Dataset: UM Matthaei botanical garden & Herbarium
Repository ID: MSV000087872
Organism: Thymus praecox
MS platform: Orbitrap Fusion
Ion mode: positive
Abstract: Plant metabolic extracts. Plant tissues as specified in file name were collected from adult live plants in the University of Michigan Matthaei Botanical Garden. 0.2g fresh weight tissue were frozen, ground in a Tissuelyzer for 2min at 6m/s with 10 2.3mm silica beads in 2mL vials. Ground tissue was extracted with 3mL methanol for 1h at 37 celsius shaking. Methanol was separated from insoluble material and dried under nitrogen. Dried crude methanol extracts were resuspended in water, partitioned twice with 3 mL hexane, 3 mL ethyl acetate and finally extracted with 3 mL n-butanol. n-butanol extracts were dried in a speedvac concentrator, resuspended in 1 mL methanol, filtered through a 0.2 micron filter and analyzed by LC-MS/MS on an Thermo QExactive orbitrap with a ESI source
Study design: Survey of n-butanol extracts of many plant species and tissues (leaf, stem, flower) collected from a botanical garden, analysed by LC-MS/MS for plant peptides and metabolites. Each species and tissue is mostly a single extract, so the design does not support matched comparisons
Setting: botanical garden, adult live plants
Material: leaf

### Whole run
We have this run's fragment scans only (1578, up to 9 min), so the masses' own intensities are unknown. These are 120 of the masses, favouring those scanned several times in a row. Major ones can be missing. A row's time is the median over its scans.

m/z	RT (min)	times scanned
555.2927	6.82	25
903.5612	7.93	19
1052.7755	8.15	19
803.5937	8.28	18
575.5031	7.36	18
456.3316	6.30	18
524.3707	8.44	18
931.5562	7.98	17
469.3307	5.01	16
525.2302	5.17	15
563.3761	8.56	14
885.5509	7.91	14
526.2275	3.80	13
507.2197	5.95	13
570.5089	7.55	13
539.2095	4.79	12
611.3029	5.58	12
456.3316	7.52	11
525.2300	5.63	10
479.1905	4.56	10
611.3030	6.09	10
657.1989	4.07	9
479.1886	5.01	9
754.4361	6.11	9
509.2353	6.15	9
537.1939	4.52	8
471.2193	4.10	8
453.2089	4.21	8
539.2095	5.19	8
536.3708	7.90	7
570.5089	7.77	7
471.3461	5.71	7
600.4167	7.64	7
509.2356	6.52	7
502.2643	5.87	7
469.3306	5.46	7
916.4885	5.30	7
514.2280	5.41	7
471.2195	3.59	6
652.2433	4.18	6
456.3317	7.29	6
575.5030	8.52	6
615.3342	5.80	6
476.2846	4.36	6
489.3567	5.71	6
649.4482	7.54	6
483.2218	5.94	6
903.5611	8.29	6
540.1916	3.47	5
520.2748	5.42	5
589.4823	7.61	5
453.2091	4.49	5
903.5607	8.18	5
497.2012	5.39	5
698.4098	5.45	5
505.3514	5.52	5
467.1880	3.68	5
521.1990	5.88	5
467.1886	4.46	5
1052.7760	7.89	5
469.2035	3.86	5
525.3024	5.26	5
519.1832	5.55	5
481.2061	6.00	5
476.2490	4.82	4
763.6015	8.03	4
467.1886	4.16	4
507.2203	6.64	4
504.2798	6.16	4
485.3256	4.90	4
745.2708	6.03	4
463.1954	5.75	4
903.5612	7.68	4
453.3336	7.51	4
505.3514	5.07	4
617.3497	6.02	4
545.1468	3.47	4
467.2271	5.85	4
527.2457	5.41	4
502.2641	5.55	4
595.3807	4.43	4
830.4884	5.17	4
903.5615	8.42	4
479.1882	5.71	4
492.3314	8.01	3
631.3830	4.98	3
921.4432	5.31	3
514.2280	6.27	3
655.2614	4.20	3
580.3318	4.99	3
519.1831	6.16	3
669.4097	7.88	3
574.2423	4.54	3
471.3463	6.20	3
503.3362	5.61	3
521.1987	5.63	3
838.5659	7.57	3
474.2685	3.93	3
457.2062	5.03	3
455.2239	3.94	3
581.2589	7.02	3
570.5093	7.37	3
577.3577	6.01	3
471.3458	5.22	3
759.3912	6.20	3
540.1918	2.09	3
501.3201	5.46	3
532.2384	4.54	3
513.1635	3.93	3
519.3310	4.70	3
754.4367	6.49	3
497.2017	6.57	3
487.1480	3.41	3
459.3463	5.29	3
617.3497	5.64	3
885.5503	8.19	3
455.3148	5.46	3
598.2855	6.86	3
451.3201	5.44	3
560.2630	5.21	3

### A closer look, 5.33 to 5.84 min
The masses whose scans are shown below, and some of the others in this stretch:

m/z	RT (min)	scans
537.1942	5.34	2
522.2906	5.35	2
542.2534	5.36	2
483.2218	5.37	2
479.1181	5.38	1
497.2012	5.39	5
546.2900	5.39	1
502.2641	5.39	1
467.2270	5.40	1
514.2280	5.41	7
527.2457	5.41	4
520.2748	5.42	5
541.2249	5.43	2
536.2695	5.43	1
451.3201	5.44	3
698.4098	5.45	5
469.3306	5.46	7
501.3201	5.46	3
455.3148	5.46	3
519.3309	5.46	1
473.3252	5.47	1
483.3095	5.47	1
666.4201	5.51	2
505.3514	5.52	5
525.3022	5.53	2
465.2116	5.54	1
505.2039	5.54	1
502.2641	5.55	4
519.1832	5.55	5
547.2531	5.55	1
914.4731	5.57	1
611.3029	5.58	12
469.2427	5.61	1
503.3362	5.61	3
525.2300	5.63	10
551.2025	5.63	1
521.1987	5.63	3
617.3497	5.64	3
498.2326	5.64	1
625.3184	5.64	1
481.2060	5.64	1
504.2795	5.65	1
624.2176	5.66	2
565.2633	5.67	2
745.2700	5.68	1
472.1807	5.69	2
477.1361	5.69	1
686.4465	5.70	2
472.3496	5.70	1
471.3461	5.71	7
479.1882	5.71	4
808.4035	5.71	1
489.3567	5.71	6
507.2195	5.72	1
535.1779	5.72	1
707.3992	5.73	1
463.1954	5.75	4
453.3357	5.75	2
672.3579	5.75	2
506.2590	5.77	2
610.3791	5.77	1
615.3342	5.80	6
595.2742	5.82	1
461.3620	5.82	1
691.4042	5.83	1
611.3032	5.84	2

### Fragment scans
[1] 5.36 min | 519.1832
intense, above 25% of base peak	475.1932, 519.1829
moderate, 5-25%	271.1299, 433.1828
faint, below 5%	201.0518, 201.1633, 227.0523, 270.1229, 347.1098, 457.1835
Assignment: C24H32NaO11+; most likely C24H32O11 as [M+Na]+. No structure assigned.
Assigned peaks:
- m/z 519.1829 C24H32NaO11+ precursor
- m/z 475.1932 C23H32NaO9+ (loss of CO2)
- m/z 433.1828 C21H30NaO8+ (loss of C3H2O3)
- m/z 347.1098 C16H20NaO7+ (loss of C8H12O4)

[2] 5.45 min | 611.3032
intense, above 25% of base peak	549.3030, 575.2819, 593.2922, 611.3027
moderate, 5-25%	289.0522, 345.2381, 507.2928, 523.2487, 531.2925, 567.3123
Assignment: C29H48NaO12+; most likely C29H48O12 as [M+Na]+. No structure assigned.

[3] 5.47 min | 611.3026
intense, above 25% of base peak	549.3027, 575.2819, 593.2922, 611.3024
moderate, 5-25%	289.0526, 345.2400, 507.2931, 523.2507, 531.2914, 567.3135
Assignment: C29H48NaO12+; most likely C29H48O12 as [M+Na]+. No structure assigned.
Assigned peaks:
- m/z 611.3024 C29H48NaO12+ precursor
- m/z 567.3135 C28H48NaO10+ (loss of CO2)
- m/z 549.3027 C28H46NaO9+ (loss of CH2O3)
- m/z 523.2507 C25H40NaO10+ (loss of C4H8O2)
- m/z 507.2931 C26H44NaO8+ (loss of C3H4O4)
- m/z 345.2400 C20H34NaO3+
- m/z 289.0526 C9H14NaO9+

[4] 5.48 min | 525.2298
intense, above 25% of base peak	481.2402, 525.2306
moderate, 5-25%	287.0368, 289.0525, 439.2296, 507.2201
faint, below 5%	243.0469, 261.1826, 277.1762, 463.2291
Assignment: C24H38NaO11+; most likely C24H38O11 as [M+Na]+. No structure assigned.

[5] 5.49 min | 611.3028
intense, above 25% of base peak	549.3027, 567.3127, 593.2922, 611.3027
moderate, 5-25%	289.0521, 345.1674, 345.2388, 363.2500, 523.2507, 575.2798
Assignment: C29H48NaO12+; most likely C29H48O12 as [M+Na]+. No structure assigned.

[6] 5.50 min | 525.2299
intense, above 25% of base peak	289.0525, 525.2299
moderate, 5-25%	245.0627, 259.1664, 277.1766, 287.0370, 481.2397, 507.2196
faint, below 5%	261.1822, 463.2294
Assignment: C24H38NaO11+; most likely C24H38O11 as [M+Na]+. No structure assigned.

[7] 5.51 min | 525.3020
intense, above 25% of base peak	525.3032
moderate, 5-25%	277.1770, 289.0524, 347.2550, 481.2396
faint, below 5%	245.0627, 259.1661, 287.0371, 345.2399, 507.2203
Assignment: C26H46NaO9+; most likely C26H46O9 as [M+Na]+. No structure assigned.

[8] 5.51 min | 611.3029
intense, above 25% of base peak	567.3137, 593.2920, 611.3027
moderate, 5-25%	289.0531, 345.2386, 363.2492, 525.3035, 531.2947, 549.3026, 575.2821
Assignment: C29H48NaO12+; most likely C29H48O12 as [M+Na]+. No structure assigned.
Assigned peaks:
- m/z 611.3027 C29H48NaO12+ precursor
- m/z 567.3137 C28H48NaO10+ (loss of CO2)
- m/z 549.3026 C28H46NaO9+ (loss of CH2O3)
- m/z 531.2947 C28H44NaO8+ (loss of CH4O4)
- m/z 525.3035 C26H46NaO9+ (loss of C3H2O3)
- m/z 289.0531 C9H14NaO9+

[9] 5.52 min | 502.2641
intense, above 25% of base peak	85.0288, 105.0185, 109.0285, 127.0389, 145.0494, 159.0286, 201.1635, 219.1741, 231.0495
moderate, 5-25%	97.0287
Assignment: C24H40NO10+; most likely C24H36O10 as [M+NH4]+. No structure assigned.
Assigned peaks:
- m/z 231.0495 C9H11O7+
- m/z 219.1741 C15H23O+
- m/z 201.1635 C15H21+
- m/z 159.0286 C6H7O5+
- m/z 145.0494 C6H9O4+
- m/z 127.0389 C6H7O3+
- m/z 109.0285 C6H5O2+
- m/z 105.0185 C3H5O4+
- m/z 97.0287 C5H5O2+
- m/z 85.0288 C4H5O2+

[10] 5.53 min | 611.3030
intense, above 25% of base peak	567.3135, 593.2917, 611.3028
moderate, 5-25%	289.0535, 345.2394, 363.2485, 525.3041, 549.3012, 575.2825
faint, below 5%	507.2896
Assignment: C29H48NaO12+; most likely C29H48O12 as [M+Na]+. No structure assigned.

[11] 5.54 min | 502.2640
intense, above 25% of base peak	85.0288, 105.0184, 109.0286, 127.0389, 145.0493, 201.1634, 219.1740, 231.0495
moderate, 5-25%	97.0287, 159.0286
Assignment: C24H40NO10+; most likely C24H36O10 as [M+NH4]+. No structure assigned.
Assigned peaks:
- m/z 219.1740 C15H23O+
- m/z 201.1634 C15H21+
- m/z 159.0286 C6H7O5+
- m/z 145.0493 C6H9O4+
- m/z 127.0389 C6H7O3+
- m/z 109.0286 C6H5O2+
- m/z 105.0184 C3H5O4+
- m/z 97.0287 C5H5O2+
- m/z 85.0288 C4H5O2+

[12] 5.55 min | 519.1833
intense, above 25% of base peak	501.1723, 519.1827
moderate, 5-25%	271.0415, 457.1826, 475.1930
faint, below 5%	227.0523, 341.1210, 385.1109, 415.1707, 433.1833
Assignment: Composition C24H32NaO11+; not identified further. A better scan would help confirm this.

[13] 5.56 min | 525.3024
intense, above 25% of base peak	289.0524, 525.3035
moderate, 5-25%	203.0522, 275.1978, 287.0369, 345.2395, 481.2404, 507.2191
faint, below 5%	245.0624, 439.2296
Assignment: C26H46NaO9+; most likely C26H46O9 as [M+Na]+. No structure assigned.

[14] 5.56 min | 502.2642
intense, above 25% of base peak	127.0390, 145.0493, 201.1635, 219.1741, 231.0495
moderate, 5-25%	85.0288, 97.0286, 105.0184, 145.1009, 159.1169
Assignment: C24H40NO10+; most likely C24H36O10 as [M+NH4]+. No structure assigned.
Assigned peaks:
- m/z 219.1741 C15H23O+
- m/z 201.1635 C15H21+
- m/z 159.1169 C12H15+
- m/z 145.1009 C11H13+
- m/z 145.0493 C6H9O4+
- m/z 127.0390 C6H7O3+
- m/z 105.0184 C3H5O4+
- m/z 97.0286 C5H5O2+
- m/z 85.0288 C4H5O2+

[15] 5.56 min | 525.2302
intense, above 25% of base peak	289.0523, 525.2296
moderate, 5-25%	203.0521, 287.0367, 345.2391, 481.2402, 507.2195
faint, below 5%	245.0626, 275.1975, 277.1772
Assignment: C24H38NaO11+; most likely C24H38O11 as [M+Na]+. No structure assigned.

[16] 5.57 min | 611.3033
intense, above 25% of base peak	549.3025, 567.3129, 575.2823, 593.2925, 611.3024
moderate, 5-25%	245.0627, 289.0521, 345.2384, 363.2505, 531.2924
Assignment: C29H48NaO12+; most likely C29H48O12 as [M+Na]+. No structure assigned.
Assigned peaks:
- m/z 611.3024 C29H48NaO12+ precursor
- m/z 593.2925 C29H46NaO11+ (loss of H2O)
- m/z 531.2924 C28H44NaO8+ (loss of CH4O4)
- m/z 363.2505 C20H36NaO4+

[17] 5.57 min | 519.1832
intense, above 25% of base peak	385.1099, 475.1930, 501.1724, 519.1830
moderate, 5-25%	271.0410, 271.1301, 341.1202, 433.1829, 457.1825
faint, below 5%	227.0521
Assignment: C24H32NaO11+; most likely C24H32O11 as [M+Na]+. No structure assigned. A better scan would help confirm this.
Assigned peaks:
- m/z 519.1830 C24H32NaO11+ precursor
- m/z 501.1724 C24H30NaO10+ (loss of H2O)
- m/z 433.1829 C21H30NaO8+ (loss of C3H2O3)
- m/z 341.1202 C14H22NaO8+ (loss of C10H10O3)
- m/z 271.1301 C15H20NaO3+

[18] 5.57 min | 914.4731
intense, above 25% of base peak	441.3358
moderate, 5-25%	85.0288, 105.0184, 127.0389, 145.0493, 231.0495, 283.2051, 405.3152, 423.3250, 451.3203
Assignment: C45H72NO18+; most likely C45H68O18 as [M+NH4]+. No structure assigned.
Assigned peaks:
- m/z 451.3203 C30H43O3+
- m/z 441.3358 C29H45O3+
- m/z 405.3152 C29H41O+
- m/z 145.0493 C6H9O4+
- m/z 127.0389 C6H7O3+
- m/z 105.0184 C3H5O4+
- m/z 85.0288 C4H5O2+

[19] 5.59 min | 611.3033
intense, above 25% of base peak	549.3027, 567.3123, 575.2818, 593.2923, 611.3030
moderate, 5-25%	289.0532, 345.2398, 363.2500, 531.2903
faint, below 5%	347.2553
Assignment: C29H48NaO12+; most likely C29H48O12 as [M+Na]+. No structure assigned.
Assigned peaks:
- m/z 611.3030 C29H48NaO12+ precursor
- m/z 593.2923 C29H46NaO11+ (loss of H2O)
- m/z 549.3027 C28H46NaO9+ (loss of CH2O3)
- m/z 347.2553 C20H36NaO3+
- m/z 345.2398 C20H34NaO3+
- m/z 289.0532 C9H14NaO9+

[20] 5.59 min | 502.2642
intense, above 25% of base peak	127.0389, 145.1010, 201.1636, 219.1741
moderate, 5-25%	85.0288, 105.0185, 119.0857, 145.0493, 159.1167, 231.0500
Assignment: C24H40NO10+; most likely C24H36O10 as [M+NH4]+. No structure assigned.
Assigned peaks:
- m/z 231.0500 C9H11O7+
- m/z 219.1741 C15H23O+
- m/z 201.1636 C15H21+
- m/z 159.1167 C12H15+
- m/z 145.1010 C11H13+
- m/z 145.0493 C6H9O4+
- m/z 127.0389 C6H7O3+
- m/z 119.0857 C9H11+
- m/z 105.0185 C3H5O4+
- m/z 85.0288 C4H5O2+

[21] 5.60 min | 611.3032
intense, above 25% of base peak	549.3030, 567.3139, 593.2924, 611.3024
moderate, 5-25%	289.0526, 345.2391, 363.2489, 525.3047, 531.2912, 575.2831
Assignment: C29H48NaO12+; most likely C29H48O12 as [M+Na]+. No structure assigned.
Assigned peaks:
- m/z 611.3024 C29H48NaO12+ precursor
- m/z 593.2924 C29H46NaO11+ (loss of H2O)
- m/z 567.3139 C28H48NaO10+ (loss of CO2)
- m/z 549.3030 C28H46NaO9+ (loss of CH2O3)
- m/z 525.3047 C26H46NaO9+ (loss of C3H2O3)
- m/z 289.0526 C9H14NaO9+

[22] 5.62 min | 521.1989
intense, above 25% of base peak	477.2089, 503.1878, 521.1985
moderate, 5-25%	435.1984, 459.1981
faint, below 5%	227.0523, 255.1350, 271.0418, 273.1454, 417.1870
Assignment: C24H34NaO11+; most likely C24H34O11 as [M+Na]+. No structure assigned. Class: Prenol lipids.
Assigned peaks:
- m/z 521.1985 C24H34NaO11+ precursor
- m/z 477.2089 C23H34NaO9+ (loss of CO2)
- m/z 435.1984 C21H32NaO8+ (loss of C3H2O3)
- m/z 227.0523 C8H12NaO6+

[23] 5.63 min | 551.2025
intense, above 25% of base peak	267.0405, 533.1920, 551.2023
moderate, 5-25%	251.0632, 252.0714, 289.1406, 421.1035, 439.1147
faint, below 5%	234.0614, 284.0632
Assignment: Ranked ion formulas (unconfirmed): C29H31N2O9+, score 0.50. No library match.

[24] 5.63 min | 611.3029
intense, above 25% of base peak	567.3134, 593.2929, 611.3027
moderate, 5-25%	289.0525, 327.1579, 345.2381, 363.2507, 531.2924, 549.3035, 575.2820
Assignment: C29H48NaO12+; most likely C29H48O12 as [M+Na]+. No structure assigned.
Assigned peaks:
- m/z 611.3027 C29H48NaO12+ precursor
- m/z 593.2929 C29H46NaO11+ (loss of H2O)
- m/z 567.3134 C28H48NaO10+ (loss of CO2)
- m/z 549.3035 C28H46NaO9+ (loss of CH2O3)
- m/z 531.2924 C28H44NaO8+ (loss of CH4O4)
- m/z 363.2507 C20H36NaO4+
- m/z 327.1579 C18H24NaO4+

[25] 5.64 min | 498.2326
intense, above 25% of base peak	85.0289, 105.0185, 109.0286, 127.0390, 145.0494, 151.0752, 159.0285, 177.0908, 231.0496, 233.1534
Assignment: C24H36NO10+; most likely C24H32O10 as [M+NH4]+. No structure assigned.
Assigned peaks:
- m/z 233.1534 C15H21O2+
- m/z 231.0496 C9H11O7+
- m/z 177.0908 C11H13O2+
- m/z 159.0285 C6H7O5+
- m/z 151.0752 C9H11O2+
- m/z 145.0494 C6H9O4+
- m/z 127.0390 C6H7O3+
- m/z 109.0286 C6H5O2+
- m/z 105.0185 C3H5O4+
- m/z 85.0289 C4H5O2+

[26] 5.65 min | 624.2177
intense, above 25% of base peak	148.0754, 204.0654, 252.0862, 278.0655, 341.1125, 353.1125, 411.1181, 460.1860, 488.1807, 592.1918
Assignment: C31H34N3O11+; most likely C31H33N3O11 as [M+H]+. No structure assigned.
Assigned peaks:
- m/z 592.1918 C30H30N3O10+ (loss of CH4O)
- m/z 488.1807 C24H28N2O9+•
- m/z 411.1181 C21H19N2O7+
- m/z 353.1125 C16H19NO8+•
- m/z 341.1125 C15H19NO8+•
- m/z 278.0655 C13H12NO6+
- m/z 204.0654 C11H10NO3+
- m/z 148.0754 C9H10NO+

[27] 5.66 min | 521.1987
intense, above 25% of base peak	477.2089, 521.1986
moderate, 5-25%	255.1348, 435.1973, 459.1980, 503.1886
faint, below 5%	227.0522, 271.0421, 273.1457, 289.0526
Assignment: C24H34NaO11+; most likely C24H34O11 as [M+Na]+. No structure assigned. Class: Prenol lipids.
Assigned peaks:
- m/z 521.1986 C24H34NaO11+ precursor
- m/z 503.1886 C24H32NaO10+ (loss of H2O)
- m/z 477.2089 C23H34NaO9+ (loss of CO2)
- m/z 289.0526 C9H14NaO9+
- m/z 271.0421 C9H12NaO8+

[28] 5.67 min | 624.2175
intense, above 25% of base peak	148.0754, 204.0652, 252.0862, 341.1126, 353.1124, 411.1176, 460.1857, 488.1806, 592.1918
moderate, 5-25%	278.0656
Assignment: C31H34N3O11+; most likely C31H33N3O11 as [M+H]+. No structure assigned. Class: Carboxylic acids and derivatives.
Assigned peaks:
- m/z 592.1918 C30H30N3O10+ (loss of CH4O)
- m/z 488.1806 C24H28N2O9+•
- m/z 460.1857 C23H28N2O8+•
- m/z 411.1176 C18H21NO10+•
- m/z 353.1124 C16H19NO8+•
- m/z 341.1126 C15H19NO8+•
- m/z 278.0656 C13H12NO6+
- m/z 204.0652 C11H10NO3+
- m/z 148.0754 C9H10NO+

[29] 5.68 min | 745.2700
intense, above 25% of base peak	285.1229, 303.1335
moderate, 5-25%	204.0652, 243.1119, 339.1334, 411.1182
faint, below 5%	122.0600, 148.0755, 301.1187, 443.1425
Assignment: C38H41N4O12+; most likely C38H40N4O12 as [M+H]+. No structure assigned.
Ranked candidates for C38H40N4O12 [M+H]+:
- COC(=O)C1C(=O)c2c([nH]c(Cc3[nH]c(C=O)c(C)c3CCOC(=O)CC(=O)O)c2C)C1c1[nH]c(C=C2NC(=O)C(C3CO3)=C2C)c(C)c1CCC(=O)O (in silico), p=0.19
- not listed, p=0.81
Assigned peaks:
- m/z 411.1182 C21H19N2O7+
- m/z 339.1334 C16H21NO7+•
- m/z 303.1335 C16H19N2O4+
- m/z 204.0652 C11H10NO3+

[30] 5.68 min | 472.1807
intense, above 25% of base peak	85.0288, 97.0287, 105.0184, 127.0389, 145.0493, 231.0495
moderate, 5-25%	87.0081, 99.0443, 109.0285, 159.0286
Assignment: C21H30NO11+; most likely C21H26O11 as [M+NH4]+. No structure assigned.
Assigned peaks:
- m/z 231.0495 C9H11O7+
- m/z 159.0286 C6H7O5+
- m/z 145.0493 C6H9O4+
- m/z 127.0389 C6H7O3+
- m/z 109.0285 C6H5O2+
- m/z 105.0184 C3H5O4+
- m/z 99.0443 C5H7O2+
- m/z 97.0287 C5H5O2+
- m/z 87.0081 C3H3O3+
- m/z 85.0288 C4H5O2+

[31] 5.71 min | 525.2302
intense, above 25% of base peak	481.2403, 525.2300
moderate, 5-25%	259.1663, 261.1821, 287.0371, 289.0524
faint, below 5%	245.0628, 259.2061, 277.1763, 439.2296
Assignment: C24H38NaO11+; most likely C24H38O11 as [M+Na]+. No structure assigned.
Assigned peaks:
- m/z 525.2300 C24H38NaO11+ precursor
- m/z 481.2403 C23H38NaO9+ (loss of CO2)
- m/z 439.2296 C21H36NaO8+ (loss of C3H2O3)
- m/z 287.0371 C9H12NaO9+
- m/z 261.1821 C15H26NaO2+
- m/z 245.0628 C8H14NaO7+

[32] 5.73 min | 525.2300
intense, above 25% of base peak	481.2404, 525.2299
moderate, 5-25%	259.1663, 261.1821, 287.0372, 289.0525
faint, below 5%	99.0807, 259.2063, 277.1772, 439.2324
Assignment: C24H38NaO11+; most likely C24H38O11 as [M+Na]+. No structure assigned.
Assigned peaks:
- m/z 525.2299 C24H38NaO11+ precursor
- m/z 481.2404 C23H38NaO9+ (loss of CO2)
- m/z 439.2324 C21H36NaO8+ (loss of C3H2O3)
- m/z 287.0372 C9H12NaO9+
- m/z 277.1772 C15H26NaO3+
- m/z 259.2063 C18H27O+
- m/z 99.0807 C6H11O+

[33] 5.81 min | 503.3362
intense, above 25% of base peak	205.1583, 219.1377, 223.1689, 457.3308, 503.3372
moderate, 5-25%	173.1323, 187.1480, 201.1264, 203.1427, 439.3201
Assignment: Composition C30H47O6+; not identified further.
Assigned peaks:
- m/z 503.3372 C30H47O6+ precursor
- m/z 457.3308 C29H45O4+ (loss of CH2O2)
- m/z 439.3201 C29H43O3+ (loss of CH2O2 + H2O)
- m/z 223.1689 C14H23O2+
- m/z 219.1377 C14H19O2+
- m/z 205.1583 C14H21O+
- m/z 203.1427 C14H19O+
- m/z 187.1480 C14H19+
- m/z 173.1323 C13H17+

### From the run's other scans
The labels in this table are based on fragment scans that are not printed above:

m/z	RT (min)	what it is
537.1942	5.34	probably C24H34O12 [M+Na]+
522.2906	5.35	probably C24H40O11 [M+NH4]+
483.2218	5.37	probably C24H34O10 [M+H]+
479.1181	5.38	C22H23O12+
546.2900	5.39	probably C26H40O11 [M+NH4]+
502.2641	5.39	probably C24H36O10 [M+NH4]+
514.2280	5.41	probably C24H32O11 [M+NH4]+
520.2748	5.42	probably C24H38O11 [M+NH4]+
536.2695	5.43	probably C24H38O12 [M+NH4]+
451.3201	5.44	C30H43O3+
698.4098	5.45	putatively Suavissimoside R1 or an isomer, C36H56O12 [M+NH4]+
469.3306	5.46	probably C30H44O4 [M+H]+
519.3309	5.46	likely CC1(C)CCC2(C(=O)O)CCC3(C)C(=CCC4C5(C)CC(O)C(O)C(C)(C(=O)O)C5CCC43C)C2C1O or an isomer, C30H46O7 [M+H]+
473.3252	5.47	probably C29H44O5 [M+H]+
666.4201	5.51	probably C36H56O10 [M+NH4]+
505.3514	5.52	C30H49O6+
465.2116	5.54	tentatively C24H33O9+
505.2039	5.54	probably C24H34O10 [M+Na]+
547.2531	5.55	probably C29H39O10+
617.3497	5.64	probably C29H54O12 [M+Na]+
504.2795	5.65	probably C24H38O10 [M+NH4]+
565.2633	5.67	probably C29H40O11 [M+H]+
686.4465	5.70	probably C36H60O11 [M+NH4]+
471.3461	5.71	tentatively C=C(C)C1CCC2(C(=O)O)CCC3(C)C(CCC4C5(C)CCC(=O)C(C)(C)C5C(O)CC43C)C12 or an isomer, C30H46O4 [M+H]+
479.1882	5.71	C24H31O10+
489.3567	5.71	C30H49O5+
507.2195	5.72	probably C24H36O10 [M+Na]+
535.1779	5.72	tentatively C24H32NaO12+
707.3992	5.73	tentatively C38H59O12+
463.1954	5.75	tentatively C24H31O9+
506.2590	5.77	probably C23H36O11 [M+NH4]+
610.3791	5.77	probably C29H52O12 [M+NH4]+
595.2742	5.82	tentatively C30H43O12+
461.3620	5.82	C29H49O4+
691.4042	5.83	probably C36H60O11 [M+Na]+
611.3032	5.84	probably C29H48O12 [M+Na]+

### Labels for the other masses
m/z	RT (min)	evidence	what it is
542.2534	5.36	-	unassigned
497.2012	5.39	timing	probably [M+H]+ of the molecule that gives 514.2280 (C24H32O11)
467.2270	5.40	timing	probably [M+H-2H2O]+ of the molecule that gives 520.2748 (C24H38O11)
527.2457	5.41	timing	probably [M+Na]+ of the molecule that gives 522.2906 (C24H40O11)
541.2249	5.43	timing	probably [M+Na]+ of the molecule that gives 536.2695 (C24H38O12)
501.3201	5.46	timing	probably [M+H-H2O]+ of the molecule that gives 519.3309 (C30H46O7)
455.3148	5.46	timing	probably [M+H-H2O]+ of the molecule that gives 473.3252 (C29H44O5)
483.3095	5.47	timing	probably [M+H-2H2O]+ of the molecule that gives 519.3309 (C30H46O7)
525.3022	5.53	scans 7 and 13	probably C26H46O9 [M+Na]+
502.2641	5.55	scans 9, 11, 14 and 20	probably C24H36O10 [M+NH4]+
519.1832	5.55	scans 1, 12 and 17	probably C24H32O11 [M+Na]+
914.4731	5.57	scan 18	probably C45H68O18 [M+NH4]+
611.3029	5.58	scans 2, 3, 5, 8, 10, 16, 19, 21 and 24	probably C29H48O12 [M+Na]+
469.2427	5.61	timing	probably [M+H-H2O]+ of the molecule that gives 504.2795 (C24H38O10)
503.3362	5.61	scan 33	C30H47O6+
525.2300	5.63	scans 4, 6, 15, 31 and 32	probably C24H38O11 [M+Na]+
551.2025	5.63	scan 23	unassigned
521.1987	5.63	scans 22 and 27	probably C24H34O11 [M+Na]+
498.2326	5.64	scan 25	probably C24H32O10 [M+NH4]+
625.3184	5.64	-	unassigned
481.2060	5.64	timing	probably [M+H]+ of the molecule that gives 498.2326 (C24H32O10)
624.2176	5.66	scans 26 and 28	probably C31H33N3O11 [M+H]+
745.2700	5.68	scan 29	probably C38H40N4O12 [M+H]+
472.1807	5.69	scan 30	probably C21H26O11 [M+NH4]+
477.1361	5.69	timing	probably [M+Na]+ of the molecule that gives 472.1807 (C21H26O11)
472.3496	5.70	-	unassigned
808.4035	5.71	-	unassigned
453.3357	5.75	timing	probably [M+H-H2O]+ of the molecule that gives 471.3461 (C30H46O4)
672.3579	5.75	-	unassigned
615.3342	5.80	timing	probably [M+Na]+ of the molecule that gives 610.3791 (C29H52O12)

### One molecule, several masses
- At 5.35 min, 2 masses probably come from one molecule, C24H40O11: 522.2906 [M+NH4]+ and 527.2457 [M+Na]+.
- At 5.41 min, 2 masses probably come from one molecule, C24H32O11: 514.2280 [M+NH4]+ and 497.2012 [M+H]+.
- At 5.42 min, 2 masses probably come from one molecule, C24H38O11: 520.2748 [M+NH4]+ and 467.2270 [M+H-2H2O]+.
- At 5.43 min, 2 masses probably come from one molecule, C24H38O12: 536.2695 [M+NH4]+ and 541.2249 [M+Na]+.
- At 5.46 min, 3 masses probably come from one molecule, likely CC1(C)CCC2(C(=O)O)CCC3(C)C(=CCC4C5(C)CC(O)C(O)C(C)(C(=O)O)C5CCC43C)C2C1O or an isomer (C30H46O7): 519.3309 [M+H]+, 501.3201 [M+H-H2O]+ and 483.3095 [M+H-2H2O]+.
- At 5.47 min, 2 masses probably come from one molecule, C29H44O5: 473.3252 [M+H]+ and 455.3148 [M+H-H2O]+.
- At 5.64 min, 2 masses probably come from one molecule, C24H32O10: 498.2326 [M+NH4]+ and 481.2060 [M+H]+.
- At 5.65 min, 2 masses probably come from one molecule, C24H38O10: 504.2795 [M+NH4]+ and 469.2427 [M+H-H2O]+.
- At 5.69 min, 2 masses probably come from one molecule, C21H26O11: 472.1807 [M+NH4]+ and 477.1361 [M+Na]+.
- At 5.71 min, 2 masses probably come from one molecule, tentatively C=C(C)C1CCC2(C(=O)O)CCC3(C)C(CCC4C5(C)CCC(=O)C(C)(C)C5C(O)CC43C)C12 or an isomer (C30H46O4): 471.3461 [M+H]+ and 453.3357 [M+H-H2O]+.
- At 5.77 min, 2 masses probably come from one molecule, C29H52O12: 610.3791 [M+NH4]+ and 615.3342 [M+Na]+.